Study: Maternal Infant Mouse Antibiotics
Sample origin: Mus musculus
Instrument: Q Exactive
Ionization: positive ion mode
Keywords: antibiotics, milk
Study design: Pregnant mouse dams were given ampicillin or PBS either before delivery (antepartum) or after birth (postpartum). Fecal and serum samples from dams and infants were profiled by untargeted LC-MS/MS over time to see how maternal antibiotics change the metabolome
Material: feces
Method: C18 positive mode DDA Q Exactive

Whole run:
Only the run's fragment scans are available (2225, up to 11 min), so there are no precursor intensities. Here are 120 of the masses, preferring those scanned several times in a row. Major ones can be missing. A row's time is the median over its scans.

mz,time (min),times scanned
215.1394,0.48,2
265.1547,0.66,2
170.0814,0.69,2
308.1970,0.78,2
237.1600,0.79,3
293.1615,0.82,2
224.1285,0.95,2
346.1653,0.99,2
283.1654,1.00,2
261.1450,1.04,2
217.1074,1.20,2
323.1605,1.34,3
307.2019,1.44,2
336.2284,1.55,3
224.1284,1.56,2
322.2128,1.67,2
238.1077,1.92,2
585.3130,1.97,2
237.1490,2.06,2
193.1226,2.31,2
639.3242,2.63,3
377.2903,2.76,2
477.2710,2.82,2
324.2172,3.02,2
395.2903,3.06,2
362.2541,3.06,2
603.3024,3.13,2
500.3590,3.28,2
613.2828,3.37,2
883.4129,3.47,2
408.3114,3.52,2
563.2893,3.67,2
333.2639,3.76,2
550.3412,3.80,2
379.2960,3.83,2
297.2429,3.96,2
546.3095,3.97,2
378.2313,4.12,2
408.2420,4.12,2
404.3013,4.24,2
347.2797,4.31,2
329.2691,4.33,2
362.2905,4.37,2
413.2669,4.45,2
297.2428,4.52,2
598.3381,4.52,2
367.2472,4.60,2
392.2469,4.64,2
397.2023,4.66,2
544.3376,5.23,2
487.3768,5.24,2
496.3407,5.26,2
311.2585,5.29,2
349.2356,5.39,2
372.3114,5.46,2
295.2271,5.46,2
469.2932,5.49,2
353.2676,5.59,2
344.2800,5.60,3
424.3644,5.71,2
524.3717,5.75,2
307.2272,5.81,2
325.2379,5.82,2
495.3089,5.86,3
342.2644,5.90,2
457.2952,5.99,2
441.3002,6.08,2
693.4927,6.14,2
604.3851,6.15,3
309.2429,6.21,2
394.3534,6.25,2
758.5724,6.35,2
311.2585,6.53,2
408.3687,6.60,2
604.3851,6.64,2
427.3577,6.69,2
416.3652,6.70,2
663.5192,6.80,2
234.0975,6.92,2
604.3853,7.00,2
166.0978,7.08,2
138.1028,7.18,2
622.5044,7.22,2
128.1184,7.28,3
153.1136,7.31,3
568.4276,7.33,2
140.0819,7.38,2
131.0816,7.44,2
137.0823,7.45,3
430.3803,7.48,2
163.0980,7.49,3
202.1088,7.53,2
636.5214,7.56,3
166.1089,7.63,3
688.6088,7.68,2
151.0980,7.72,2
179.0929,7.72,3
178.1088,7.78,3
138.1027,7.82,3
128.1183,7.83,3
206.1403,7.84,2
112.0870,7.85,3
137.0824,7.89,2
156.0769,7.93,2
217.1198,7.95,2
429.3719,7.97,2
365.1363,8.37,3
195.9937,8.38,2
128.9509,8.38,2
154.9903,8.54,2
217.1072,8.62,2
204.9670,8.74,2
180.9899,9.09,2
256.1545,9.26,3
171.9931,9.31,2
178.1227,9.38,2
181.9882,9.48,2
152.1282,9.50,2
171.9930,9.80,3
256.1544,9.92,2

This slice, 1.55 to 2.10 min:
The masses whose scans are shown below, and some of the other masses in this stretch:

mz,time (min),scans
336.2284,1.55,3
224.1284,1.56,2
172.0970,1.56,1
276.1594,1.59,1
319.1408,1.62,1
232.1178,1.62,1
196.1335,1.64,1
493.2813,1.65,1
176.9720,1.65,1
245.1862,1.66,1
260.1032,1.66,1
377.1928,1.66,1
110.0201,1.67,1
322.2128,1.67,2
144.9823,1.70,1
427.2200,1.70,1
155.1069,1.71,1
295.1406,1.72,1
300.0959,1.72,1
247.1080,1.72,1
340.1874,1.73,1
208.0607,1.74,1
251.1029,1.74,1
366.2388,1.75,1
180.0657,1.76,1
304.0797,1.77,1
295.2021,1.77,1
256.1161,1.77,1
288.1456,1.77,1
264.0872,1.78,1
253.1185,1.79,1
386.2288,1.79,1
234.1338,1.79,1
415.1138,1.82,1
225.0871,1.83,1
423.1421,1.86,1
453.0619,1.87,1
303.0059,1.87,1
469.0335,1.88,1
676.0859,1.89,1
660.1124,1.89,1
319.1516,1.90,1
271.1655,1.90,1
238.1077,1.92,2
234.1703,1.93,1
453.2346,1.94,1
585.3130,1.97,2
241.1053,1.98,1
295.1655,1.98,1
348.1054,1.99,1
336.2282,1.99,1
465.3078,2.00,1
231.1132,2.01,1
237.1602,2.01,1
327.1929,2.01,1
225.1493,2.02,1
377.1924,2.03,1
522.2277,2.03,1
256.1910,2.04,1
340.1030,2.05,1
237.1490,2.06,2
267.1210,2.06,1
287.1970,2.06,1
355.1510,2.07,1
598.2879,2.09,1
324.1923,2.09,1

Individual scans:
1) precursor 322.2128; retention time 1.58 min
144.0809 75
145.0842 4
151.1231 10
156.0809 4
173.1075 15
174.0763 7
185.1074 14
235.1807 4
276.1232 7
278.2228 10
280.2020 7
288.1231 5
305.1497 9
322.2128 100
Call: Ion formula probably C17H28N3O3+.
Assigned peaks: m/z 144.0809 C10H10N+ (loss of C7H18N2O3) | m/z 151.1231 C9H15N2+ (loss of C8H13NO3) | m/z 156.0809 C11H10N+ | m/z 173.1075 C11H13N2+ (loss of C6H15NO3) | m/z 235.1807 C14H23N2O+ (loss of C3H5NO2) | m/z 278.2228 C16H28N3O+ (loss of CO2) | m/z 280.2020 C15H26N3O2+ (loss of C2H2O) | m/z 322.2128 precursor

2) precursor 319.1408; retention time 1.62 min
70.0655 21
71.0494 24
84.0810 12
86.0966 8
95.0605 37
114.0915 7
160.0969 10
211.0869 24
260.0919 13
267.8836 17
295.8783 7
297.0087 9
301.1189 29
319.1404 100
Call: Ion formula probably C15H19N4O4+. A better scan would help confirm this.
Assigned peaks: m/z 70.0655 C4H8N+ | m/z 71.0494 C4H7O+ | m/z 84.0810 C5H10N+ | m/z 86.0966 C5H12N+ | m/z 95.0605 C5H7N2+ | m/z 114.0915 C6H12NO+ | m/z 160.0969 C7H14NO3+ (loss of C8H5N3O) | m/z 211.0869 C13H11N2O+ (loss of C2H8N2O3) | m/z 260.0919 C14H14NO4+ (loss of CH5N3) | m/z 319.1404 precursor

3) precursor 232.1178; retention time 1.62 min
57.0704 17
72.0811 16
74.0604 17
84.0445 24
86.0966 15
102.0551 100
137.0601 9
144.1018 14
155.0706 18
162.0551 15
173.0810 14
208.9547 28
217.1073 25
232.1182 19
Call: The ion is C10H18NO5+. Class: Carboxylic acids and derivatives.
Assigned peaks: m/z 57.0704 C4H9+ (loss of C6H9NO5) | m/z 72.0811 C4H10N+ (loss of C6H8O5) | m/z 74.0604 C3H8NO+ (loss of C7H10O4) | m/z 84.0445 C4H6NO+ (loss of C6H12O4) | m/z 86.0966 C5H12N+ (loss of C5H6O5) | m/z 102.0551 C4H8NO2+ (loss of C6H10O3) | m/z 137.0601 C8H9O2+ | m/z 144.1018 C7H14NO2+ (loss of C3H4O3) | m/z 155.0706 C8H11O3+ (loss of C2H7NO2) | m/z 162.0551 C9H8NO2+ | m/z 173.0810 C8H13O4+ (loss of C2H5NO) | m/z 232.1182 precursor

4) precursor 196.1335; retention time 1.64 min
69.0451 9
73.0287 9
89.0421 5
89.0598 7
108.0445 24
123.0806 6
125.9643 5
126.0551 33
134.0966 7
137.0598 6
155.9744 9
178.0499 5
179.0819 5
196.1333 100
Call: The ion is C11H18NO2+.
Assigned peaks: m/z 73.0287 C3H5O2+ (loss of C8H13N) | m/z 108.0445 C6H6NO+ (loss of C5H12O) | m/z 123.0806 C8H11O+ (loss of C3H7NO) | m/z 126.0551 C6H8NO2+ (loss of C5H10) | m/z 134.0966 C9H12N+ (loss of C2H6O2) | m/z 137.0598 C8H9O2+ (loss of C3H9N) | m/z 196.1333 precursor

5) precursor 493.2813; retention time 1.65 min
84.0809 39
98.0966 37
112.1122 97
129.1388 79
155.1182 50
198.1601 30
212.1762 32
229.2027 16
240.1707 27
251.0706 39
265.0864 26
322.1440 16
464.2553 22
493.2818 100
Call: Tentatively O=C1C2c3cc(ccc3OC2c2ccc(O)cc2)C2CC(O)=NCCCN1CCCCNCCCN2 or a related isomer (C28H36N4O4, [M+H]+). Class: 2-arylbenzofuran flavonoids.
Possible structures for C28H36N4O4 [M+H]+ (probability): 0.36 O=C1C2c3cc(ccc3OC2c2ccc(O)cc2)C2CC(O)=NCCCN1CCCCNCCCN2 | 0.12 O=C1CC2NCCCNCCCCN(CCCN1)C(=O)C1c3c(cccc32)OC1c1ccc(O)cc1 | 0.09 O=C1CC2NCCCNCCCCN(CCCN1)C(=O)C=Cc1ccc(O)c(c1)Oc1ccc2cc1 | 0.06 O=C1CC2NCCCCNCCCN(CCCN1)C(=O)C1c3cc2ccc3OC1c1ccc(O)cc1 | 0.37 something else
Assigned peaks: m/z 84.0809 C5H10N+ | m/z 98.0966 C6H12N+ | m/z 112.1122 C7H14N+ | m/z 129.1388 C7H17N2+ | m/z 155.1182 C8H15N2O+ | m/z 198.1601 C10H20N3O+ | m/z 212.1762 C11H22N3O+ | m/z 229.2027 C11H25N4O+ | m/z 240.1707 C12H22N3O2+ | m/z 251.0706 C16H11O3+ | m/z 265.0864 C17H13O3+ | m/z 322.1440 C20H20NO3+ (loss of C8H17N3O) | m/z 464.2553 C27H34N3O4+ (loss of CH3N) | m/z 493.2818 precursor

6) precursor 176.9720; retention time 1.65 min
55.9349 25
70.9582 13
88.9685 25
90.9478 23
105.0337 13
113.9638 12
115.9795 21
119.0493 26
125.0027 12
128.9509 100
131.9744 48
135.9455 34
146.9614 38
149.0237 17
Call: Reads as inorganic or metal-containing ion.

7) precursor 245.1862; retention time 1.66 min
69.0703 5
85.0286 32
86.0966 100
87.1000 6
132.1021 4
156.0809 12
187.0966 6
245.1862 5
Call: Tentatively Leucylleucine, CC(C)CC(N)C(=O)NC(CC(C)C)C(=O)O or a related isomer (C12H24N2O3, [M+H]+). Class: Carboxylic acids and derivatives.
Assigned peaks: m/z 69.0703 C5H9+ (loss of C7H16N2O3) | m/z 85.0286 C4H5O2+ (loss of C8H20N2O) | m/z 86.0966 C5H12N+ (loss of C7H13NO3) | m/z 132.1021 C6H14NO2+ (loss of C6H11NO) | m/z 245.1862 precursor

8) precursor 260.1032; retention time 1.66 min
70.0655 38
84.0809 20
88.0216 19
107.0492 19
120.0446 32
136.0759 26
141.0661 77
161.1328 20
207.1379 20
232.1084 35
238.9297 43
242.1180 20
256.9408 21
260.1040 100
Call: Likely formula C13H13N3O3 ([M+H]+, ion C13H14N3O3+).
Assigned peaks: m/z 70.0655 C4H8N+ (loss of C9H6N2O3) | m/z 84.0809 C5H10N+ (loss of C8H4N2O3) | m/z 107.0492 C7H7O+ (loss of C6H7N3O2) | m/z 120.0446 C7H6NO+ (loss of C6H8N2O2) | m/z 136.0759 C8H10NO+ (loss of C5H4N2O2) | m/z 141.0661 C6H9N2O2+ (loss of C7H5NO) | m/z 232.1084 C12H14N3O2+ (loss of CO) | m/z 260.1040 precursor

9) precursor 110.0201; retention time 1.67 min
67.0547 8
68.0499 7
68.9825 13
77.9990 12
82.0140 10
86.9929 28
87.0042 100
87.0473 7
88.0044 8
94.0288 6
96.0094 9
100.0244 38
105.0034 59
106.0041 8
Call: Reads as inorganic or metal-containing ion.

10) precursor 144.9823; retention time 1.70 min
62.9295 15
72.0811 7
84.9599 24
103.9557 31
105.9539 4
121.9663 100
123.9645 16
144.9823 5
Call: Reads as inorganic or metal-containing ion.

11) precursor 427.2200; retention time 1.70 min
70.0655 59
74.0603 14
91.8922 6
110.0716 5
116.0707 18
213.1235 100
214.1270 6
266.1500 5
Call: Likely formula C19H30N4O7 ([M+H]+, ion C19H31N4O7+). Class: Polypeptides.
Possible structures for C19H30N4O7 [M+H]+ (probability): 0.20 CC(=O)NC(C)C(=O)NC(C(=O)N1CCCC1C(=O)N1CCCC1C(=O)O)C(C)O (in silico) | 0.80 something else
Assigned peaks: m/z 70.0655 C4H8N+ | m/z 74.0603 C3H8NO+ | m/z 110.0716 C5H8N3+ | m/z 116.0707 C5H10NO2+ | m/z 213.1235 C10H17N2O3+ | m/z 266.1500 C13H20N3O3+ (loss of C6H11NO4)

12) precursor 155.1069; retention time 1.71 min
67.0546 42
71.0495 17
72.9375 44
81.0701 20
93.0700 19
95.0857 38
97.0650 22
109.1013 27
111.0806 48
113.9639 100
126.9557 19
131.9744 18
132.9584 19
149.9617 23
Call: Losses from the precursor: CH2O2 to 109.1013, C2H4O2 to 95.0857. Small ions: 111.0806 C7H11O+, 109.1013 C8H13+, 97.0650 C6H9O+, 95.0857 C7H11+, 93.0700 C7H9+, 81.0701 C6H9+, 71.0495 C4H7O+, 67.0546 C5H7+. Formula: undetermined. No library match.

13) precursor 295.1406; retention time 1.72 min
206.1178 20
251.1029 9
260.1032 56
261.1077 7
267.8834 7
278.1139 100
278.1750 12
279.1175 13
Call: Likely formula C13H15N3O4 ([M+NH4]+, ion C13H19N4O4+). A better scan would help confirm this.
Assigned peaks: m/z 206.1178 C12H16NO2+ (loss of CH3N3O2) | m/z 251.1029 C12H15N2O4+ (loss of CH4N2) | m/z 260.1032 C13H14N3O3+ (loss of H2O + NH3) | m/z 278.1139 C13H16N3O4+ (loss of NH3)

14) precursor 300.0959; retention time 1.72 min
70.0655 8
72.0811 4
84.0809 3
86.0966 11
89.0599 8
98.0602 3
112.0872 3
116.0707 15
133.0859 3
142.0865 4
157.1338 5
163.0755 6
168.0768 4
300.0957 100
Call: Appears at about the same time as scan 13, and the two masses fit one molecule, C13H15N3O4, as [M+NH4]+ there and [M+Na]+ here. The ion is then C13H15N3NaO4+.
Assigned peaks: m/z 70.0655 C4H8N+ | m/z 72.0811 C4H10N+ | m/z 84.0809 C5H10N+ | m/z 86.0966 C5H12N+ | m/z 89.0599 C4H9O2+ | m/z 98.0602 C5H8NO+ | m/z 112.0872 C5H10N3+ (loss of C8H5NaO4) | m/z 116.0707 C5H10NO2+ (loss of C8H5N2NaO2) | m/z 142.0865 C7H12NO2+ (loss of C6H3N2NaO2) | m/z 163.0755 C10H11O2+ (loss of C3H4N3NaO2) | m/z 168.0768 C7H10N3O2+ (loss of C6H5NaO2) | m/z 300.0957 precursor

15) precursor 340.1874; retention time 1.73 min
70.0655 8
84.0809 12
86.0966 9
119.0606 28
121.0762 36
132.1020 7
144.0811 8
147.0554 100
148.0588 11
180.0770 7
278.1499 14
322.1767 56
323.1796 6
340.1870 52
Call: Likely formula C16H25N3O5 ([M+H]+, ion C16H26N3O5+). Class: Carboxylic acids and derivatives.
Assigned peaks: m/z 70.0655 C4H8N+ | m/z 84.0809 C5H10N+ | m/z 86.0966 C5H12N+ | m/z 119.0606 C7H7N2+ | m/z 121.0762 C7H9N2+ | m/z 132.1020 C6H14NO2+ | m/z 144.0811 C10H10N+ (loss of C6H16N2O5) | m/z 147.0554 C8H7N2O+ (loss of C8H19NO4) | m/z 180.0770 C8H10N3O2+ (loss of C8H16O3) | m/z 278.1499 C14H20N3O3+ (loss of C2H6O2) | m/z 322.1767 C16H24N3O4+ (loss of H2O) | m/z 340.1870 precursor

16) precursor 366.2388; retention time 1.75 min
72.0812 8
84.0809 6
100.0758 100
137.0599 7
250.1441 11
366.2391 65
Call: Likely formula C19H31N3O4 ([M+H]+, ion C19H32N3O4+). Class: Phenols.
Possible structures for C19H31N3O4 [M+H]+ (probability): 0.19 COc1cc(CCC(=O)NCCCCNCCCNC(C)=O)ccc1O (in silico) | 0.81 something else
Assigned peaks: m/z 72.0812 C4H10N+ | m/z 84.0809 C5H10N+ | m/z 100.0758 C5H10NO+ | m/z 137.0599 C8H9O2+ | m/z 250.1441 C14H20NO3+ (loss of C5H12N2O) | m/z 366.2391 precursor

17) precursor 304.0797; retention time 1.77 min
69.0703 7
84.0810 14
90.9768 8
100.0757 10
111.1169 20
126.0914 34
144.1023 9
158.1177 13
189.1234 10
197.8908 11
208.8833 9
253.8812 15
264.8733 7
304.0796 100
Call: Ion formula probably C13H15NNaO6+. This ion alone may not settle the call.

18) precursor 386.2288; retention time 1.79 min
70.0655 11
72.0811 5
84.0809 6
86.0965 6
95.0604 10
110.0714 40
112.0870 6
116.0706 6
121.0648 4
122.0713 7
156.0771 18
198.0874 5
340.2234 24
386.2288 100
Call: Ion formula probably C18H32N3O6+. Class: Carboxylic acids and derivatives.
Assigned peaks: m/z 70.0655 C4H8N+ | m/z 72.0811 C4H10N+ | m/z 84.0809 C5H10N+ | m/z 86.0965 C5H12N+ | m/z 95.0604 C5H7N2+ | m/z 110.0714 C5H8N3+ | m/z 112.0870 C5H10N3+ | m/z 116.0706 C5H10NO2+ | m/z 121.0648 C8H9O+ | m/z 122.0713 C6H8N3+ | m/z 156.0771 C6H10N3O2+ | m/z 198.0874 C8H12N3O3+ (loss of C10H20O3) | m/z 340.2234 C17H30N3O4+ (loss of CH2O2) | m/z 386.2288 precursor

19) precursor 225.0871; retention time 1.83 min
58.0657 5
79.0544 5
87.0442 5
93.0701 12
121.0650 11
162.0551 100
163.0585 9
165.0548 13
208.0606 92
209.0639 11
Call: Likely formula C10H9NO4 ([M+NH4]+, ion C10H13N2O4+).
Assigned peaks: m/z 58.0657 C3H8N+ (loss of C7H5NO4) | m/z 79.0544 C6H7+ (loss of C4H6N2O4) | m/z 87.0442 C4H7O2+ (loss of C6H6N2O2) | m/z 93.0701 C7H9+ (loss of C3H4N2O4) | m/z 121.0650 C8H9O+ (loss of C2H4N2O3) | m/z 162.0551 C9H8NO2+ (loss of CH5NO2) | m/z 165.0548 C9H9O3+ (loss of CH4N2O) | m/z 208.0606 C10H10NO4+ (loss of NH3)

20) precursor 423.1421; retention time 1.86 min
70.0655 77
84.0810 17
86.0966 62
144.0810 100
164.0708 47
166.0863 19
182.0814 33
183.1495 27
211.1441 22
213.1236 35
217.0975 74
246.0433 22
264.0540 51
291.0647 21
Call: Small ions: 144.0810 C10H10N+, 86.0966 C5H12N+, 84.0810 C5H10N+, 70.0655 C4H8N+. Commonly read as 86.0966 (leucine or isoleucine immonium), 84.0810 (lysine or pipecolate immonium), 70.0655 (proline immonium), though other structures fit. Formula: undetermined. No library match.

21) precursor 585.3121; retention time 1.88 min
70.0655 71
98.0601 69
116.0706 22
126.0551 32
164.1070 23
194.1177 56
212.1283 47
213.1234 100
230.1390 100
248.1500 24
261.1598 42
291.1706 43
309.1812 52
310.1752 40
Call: Likely formula C27H44N4O10 ([M+H]+, ion C27H45N4O10+). Class: Carboxylic acids and derivatives.
Possible structures for C27H44N4O10 [M+H]+ (probability): 0.12 CC(C)CC(NCC(=O)C(O)C(O)C(O)CO)C(=O)N1CCCC1C(=O)N1CCCC1C(=O)N1CCCC1C(=O)O (in silico) | 0.05 CCC(C)C(NCC(=O)C(O)C(O)C(O)CO)C(=O)N1CCCC1C(=O)N1CCCC1C(=O)N1CCCC1C(=O)O (in silico) | 0.83 something else
Assigned peaks: m/z 70.0655 C4H8N+ | m/z 98.0601 C5H8NO+ | m/z 116.0706 C5H10NO2+ | m/z 126.0551 C6H8NO2+ | m/z 164.1070 C10H14NO+ | m/z 194.1177 C11H16NO2+ | m/z 212.1283 C11H18NO3+ | m/z 213.1234 C10H17N2O3+ | m/z 230.1390 C11H20NO4+ | m/z 248.1500 C11H22NO5+ | m/z 261.1598 C15H21N2O2+ | m/z 291.1706 C16H23N2O3+ | m/z 309.1812 C16H25N2O4+

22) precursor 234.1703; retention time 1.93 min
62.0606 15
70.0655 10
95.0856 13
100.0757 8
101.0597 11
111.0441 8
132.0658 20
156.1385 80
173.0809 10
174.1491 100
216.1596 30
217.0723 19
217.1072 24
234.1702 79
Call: The ion is C11H24NO4+.
Assigned peaks: m/z 62.0606 C2H8NO+ (loss of C9H16O3) | m/z 70.0655 C4H8N+ (loss of C7H16O4) | m/z 95.0856 C7H11+ | m/z 100.0757 C5H10NO+ (loss of C6H14O3) | m/z 101.0597 C5H9O2+ (loss of C6H15NO2) | m/z 111.0441 C6H7O2+ | m/z 132.0658 C5H10NO3+ (loss of C6H14O) | m/z 156.1385 C9H18NO+ (loss of C2H6O3) | m/z 174.1491 C9H20NO2+ (loss of C2H4O2) | m/z 216.1596 C11H22NO3+ (loss of H2O) | m/z 234.1702 precursor

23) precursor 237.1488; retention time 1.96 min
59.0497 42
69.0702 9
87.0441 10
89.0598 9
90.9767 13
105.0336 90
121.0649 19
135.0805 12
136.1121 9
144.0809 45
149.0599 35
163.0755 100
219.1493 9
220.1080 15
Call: Likely formula C14H20O3 ([M+H]+, ion C14H21O3+).
Assigned peaks: m/z 59.0497 C3H7O+ (loss of C11H14O2) | m/z 69.0702 C5H9+ (loss of C9H12O3) | m/z 87.0441 C4H7O2+ (loss of C10H14O) | m/z 105.0336 C7H5O+ (loss of C7H16O2) | m/z 121.0649 C8H9O+ (loss of C6H12O2) | m/z 135.0805 C9H11O+ (loss of C5H10O2) | m/z 149.0599 C9H9O2+ (loss of C5H12O) | m/z 163.0755 C10H11O2+ (loss of C4H10O)

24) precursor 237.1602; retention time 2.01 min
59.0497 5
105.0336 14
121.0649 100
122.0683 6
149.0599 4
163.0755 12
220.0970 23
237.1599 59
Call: The ion is C13H21N2O2+.
Assigned peaks: m/z 59.0497 C3H7O+ (loss of C10H14N2O) | m/z 105.0336 C7H5O+ (loss of C6H16N2O) | m/z 121.0649 C8H9O+ (loss of C5H12N2O) | m/z 149.0599 C9H9O2+ (loss of C4H12N2) | m/z 163.0755 C10H11O2+ (loss of C3H10N2) | m/z 237.1599 precursor

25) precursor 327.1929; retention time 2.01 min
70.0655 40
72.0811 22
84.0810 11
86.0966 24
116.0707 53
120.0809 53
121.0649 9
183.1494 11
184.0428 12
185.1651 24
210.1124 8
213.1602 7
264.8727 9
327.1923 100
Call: Likely formula C16H26N2O5 ([M+H]+, ion C16H27N2O5+). Class: Carboxylic acids and derivatives.
Assigned peaks: m/z 70.0655 C4H8N+ | m/z 72.0811 C4H10N+ | m/z 84.0810 C5H10N+ | m/z 86.0966 C5H12N+ | m/z 116.0707 C5H10NO2+ | m/z 120.0809 C8H10N+ | m/z 121.0649 C8H9O+ | m/z 183.1494 C10H19N2O+ (loss of C6H8O4) | m/z 185.1651 C10H21N2O+ (loss of C6H6O4) | m/z 210.1124 C11H16NO3+ (loss of C5H11NO2) | m/z 213.1602 C11H21N2O2+ (loss of C5H6O3) | m/z 327.1923 precursor

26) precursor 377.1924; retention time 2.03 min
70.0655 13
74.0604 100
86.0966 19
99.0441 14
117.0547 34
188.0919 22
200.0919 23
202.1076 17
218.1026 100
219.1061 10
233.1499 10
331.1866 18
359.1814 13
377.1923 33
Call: Likely formula C16H28N2O8 ([M+H]+, ion C16H29N2O8+).
Assigned peaks: m/z 70.0655 C4H8N+ | m/z 74.0604 C3H8NO+ | m/z 86.0966 C5H12N+ | m/z 99.0441 C5H7O2+ | m/z 117.0547 C5H9O3+ | m/z 188.0919 C8H14NO4+ (loss of C8H15NO4) | m/z 200.0919 C9H14NO4+ (loss of C7H15NO4) | m/z 202.1076 C9H16NO4+ (loss of C7H13NO4) | m/z 218.1026 C9H16NO5+ (loss of C7H13NO3) | m/z 233.1499 C10H21N2O4+ (loss of C6H8O4) | m/z 331.1866 C15H27N2O6+ (loss of CH2O2) | m/z 359.1814 C16H27N2O7+ (loss of H2O) | m/z 377.1923 precursor

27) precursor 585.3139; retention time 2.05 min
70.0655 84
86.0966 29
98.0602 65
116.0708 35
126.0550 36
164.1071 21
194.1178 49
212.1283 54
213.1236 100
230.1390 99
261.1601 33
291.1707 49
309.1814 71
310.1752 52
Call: Likely formula C27H44N4O10 ([M+H]+, ion C27H45N4O10+). Class: Carboxylic acids and derivatives.
Possible structures for C27H44N4O10 [M+H]+ (probability): 0.12 CC(C)CC(NCC(=O)C(O)C(O)C(O)CO)C(=O)N1CCCC1C(=O)N1CCCC1C(=O)N1CCCC1C(=O)O (in silico) | 0.05 CCC(C)C(NCC(=O)C(O)C(O)C(O)CO)C(=O)N1CCCC1C(=O)N1CCCC1C(=O)N1CCCC1C(=O)O (in silico) | 0.83 something else
Assigned peaks: m/z 70.0655 C4H8N+ | m/z 86.0966 C5H12N+ | m/z 98.0602 C5H8NO+ | m/z 116.0708 C5H10NO2+ | m/z 126.0550 C6H8NO2+ | m/z 164.1071 C10H14NO+ | m/z 194.1178 C11H16NO2+ | m/z 212.1283 C11H18NO3+ | m/z 213.1236 C10H17N2O3+ | m/z 230.1390 C11H20NO4+ | m/z 261.1601 C15H21N2O2+ | m/z 291.1707 C16H23N2O3+ | m/z 309.1814 C16H25N2O4+

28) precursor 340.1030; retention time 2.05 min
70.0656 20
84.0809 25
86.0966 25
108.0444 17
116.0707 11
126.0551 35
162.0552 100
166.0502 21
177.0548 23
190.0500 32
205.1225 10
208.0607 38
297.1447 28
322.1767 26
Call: Likely formula C15H17NO8 ([M+H]+, ion C15H18NO8+).
Assigned peaks: m/z 70.0656 C4H8N+ | m/z 84.0809 C5H10N+ | m/z 86.0966 C5H12N+ | m/z 108.0444 C6H6NO+ | m/z 116.0707 C5H10NO2+ | m/z 126.0551 C6H8NO2+ | m/z 162.0552 C9H8NO2+ (loss of C6H10O6) | m/z 166.0502 C8H8NO3+ (loss of C7H10O5) | m/z 177.0548 C10H9O3+ (loss of C5H9NO5) | m/z 190.0500 C10H8NO3+ (loss of C5H10O5) | m/z 205.1225 C13H17O2+ (loss of C2HNO6) | m/z 208.0607 C10H10NO4+ (loss of C5H8O4)

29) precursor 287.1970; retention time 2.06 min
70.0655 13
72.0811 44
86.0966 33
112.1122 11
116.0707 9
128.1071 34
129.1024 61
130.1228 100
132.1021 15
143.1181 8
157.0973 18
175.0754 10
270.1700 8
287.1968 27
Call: Ion formula probably C14H27N2O4+. Class: Carboxylic acids and derivatives.
Assigned peaks: m/z 70.0655 C4H8N+ | m/z 72.0811 C4H10N+ | m/z 86.0966 C5H12N+ | m/z 112.1122 C7H14N+ (loss of C7H13NO4) | m/z 116.0707 C5H10NO2+ (loss of C9H17NO2) | m/z 128.1071 C7H14NO+ (loss of C7H13NO3) | m/z 129.1024 C6H13N2O+ (loss of C8H14O3) | m/z 130.1228 C7H16NO+ (loss of C7H11NO3) | m/z 132.1021 C6H14NO2+ (loss of C8H13NO2) | m/z 143.1181 C7H15N2O+ (loss of C7H12O3) | m/z 157.0973 C7H13N2O2+ (loss of C7H14O2) | m/z 270.1700 C14H24NO4+ (loss of NH3) | m/z 287.1968 precursor

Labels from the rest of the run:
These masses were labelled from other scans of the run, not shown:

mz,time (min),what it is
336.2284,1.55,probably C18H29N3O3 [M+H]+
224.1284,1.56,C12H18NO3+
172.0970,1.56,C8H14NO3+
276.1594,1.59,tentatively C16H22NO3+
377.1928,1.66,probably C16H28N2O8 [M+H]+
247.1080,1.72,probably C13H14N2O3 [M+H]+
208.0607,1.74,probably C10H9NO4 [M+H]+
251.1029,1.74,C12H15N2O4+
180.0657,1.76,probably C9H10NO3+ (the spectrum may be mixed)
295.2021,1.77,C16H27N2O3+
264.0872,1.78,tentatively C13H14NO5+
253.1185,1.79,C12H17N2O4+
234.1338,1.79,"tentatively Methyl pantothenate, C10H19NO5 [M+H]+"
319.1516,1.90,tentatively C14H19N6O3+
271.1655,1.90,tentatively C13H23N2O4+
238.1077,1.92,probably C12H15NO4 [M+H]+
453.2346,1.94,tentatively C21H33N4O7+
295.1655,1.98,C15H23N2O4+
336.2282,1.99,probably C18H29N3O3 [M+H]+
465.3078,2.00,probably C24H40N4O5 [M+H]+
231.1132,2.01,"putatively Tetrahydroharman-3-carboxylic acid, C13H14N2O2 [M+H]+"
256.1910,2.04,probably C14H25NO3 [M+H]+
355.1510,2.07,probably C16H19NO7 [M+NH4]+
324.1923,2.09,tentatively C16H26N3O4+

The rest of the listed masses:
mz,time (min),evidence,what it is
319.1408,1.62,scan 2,tentatively C15H19N4O4+
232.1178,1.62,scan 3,C10H18NO5+
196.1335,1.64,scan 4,C11H18NO2+
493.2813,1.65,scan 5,"tentatively O=C1C2c3cc(ccc3OC2c2ccc(O)cc2)C2CC(O)=NCCCN1CCCCNCCCN2 or an isomer, C28H36N4O4 [M+H]+"
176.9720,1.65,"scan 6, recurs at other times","probably an inorganic or metal-containing ion (perhaps background, or a peak's tail)"
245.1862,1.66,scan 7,"tentatively Leucylleucine or an isomer, C12H24N2O3 [M+H]+"
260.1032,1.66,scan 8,probably C13H13N3O3 [M+H]+
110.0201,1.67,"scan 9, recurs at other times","probably an inorganic or metal-containing ion (perhaps background, or a peak's tail)"
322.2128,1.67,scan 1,tentatively C17H28N3O3+
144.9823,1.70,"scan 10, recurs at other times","probably an inorganic or metal-containing ion (perhaps background, or a peak's tail)"
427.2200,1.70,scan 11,probably C19H30N4O7 [M+H]+
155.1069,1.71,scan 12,no label
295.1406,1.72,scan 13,probably C13H15N3O4 [M+NH4]+
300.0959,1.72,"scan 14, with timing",probably [M+Na]+ of the molecule that gives 295.1406 (C13H15N3O4)
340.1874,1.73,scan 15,probably C16H25N3O5 [M+H]+
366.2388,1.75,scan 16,probably C19H31N3O4 [M+H]+
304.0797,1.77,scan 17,tentatively C13H15NNaO6+
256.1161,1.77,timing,probably [M+Na]+ of the molecule that gives 234.1338 (tentatively Methyl pantothenate)
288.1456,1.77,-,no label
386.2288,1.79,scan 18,tentatively C18H32N3O6+
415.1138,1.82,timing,probably [2M+H]+ of the molecule that gives 225.0871 (C10H9NO4)
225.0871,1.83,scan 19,probably C10H9NO4 [M+NH4]+
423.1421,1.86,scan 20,no label
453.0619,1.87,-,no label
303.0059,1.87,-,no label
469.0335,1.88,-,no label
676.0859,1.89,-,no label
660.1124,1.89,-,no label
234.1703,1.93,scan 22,C11H24NO4+
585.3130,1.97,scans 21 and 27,probably C27H44N4O10 [M+H]+
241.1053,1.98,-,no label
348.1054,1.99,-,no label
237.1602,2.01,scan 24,C13H21N2O2+
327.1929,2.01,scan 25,probably C16H26N2O5 [M+H]+
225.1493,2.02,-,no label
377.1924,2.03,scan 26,probably C16H28N2O8 [M+H]+
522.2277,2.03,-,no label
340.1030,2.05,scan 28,probably C15H17NO8 [M+H]+
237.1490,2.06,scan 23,probably C14H20O3 [M+H]+
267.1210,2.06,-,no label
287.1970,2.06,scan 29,tentatively C14H27N2O4+
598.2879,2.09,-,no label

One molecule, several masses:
- At 1.72 min, 2 masses probably come from one molecule, C13H15N3O4: 295.1406 [M+NH4]+ and 300.0959 [M+Na]+.
- At 1.79 min, 2 masses probably come from one molecule, tentatively Methyl pantothenate (C10H19NO5): 234.1338 [M+H]+ and 256.1161 [M+Na]+.
- At 1.83 min, 2 masses probably come from one molecule, C10H9NO4: 225.0871 [M+NH4]+ and 415.1138 [2M+H]+.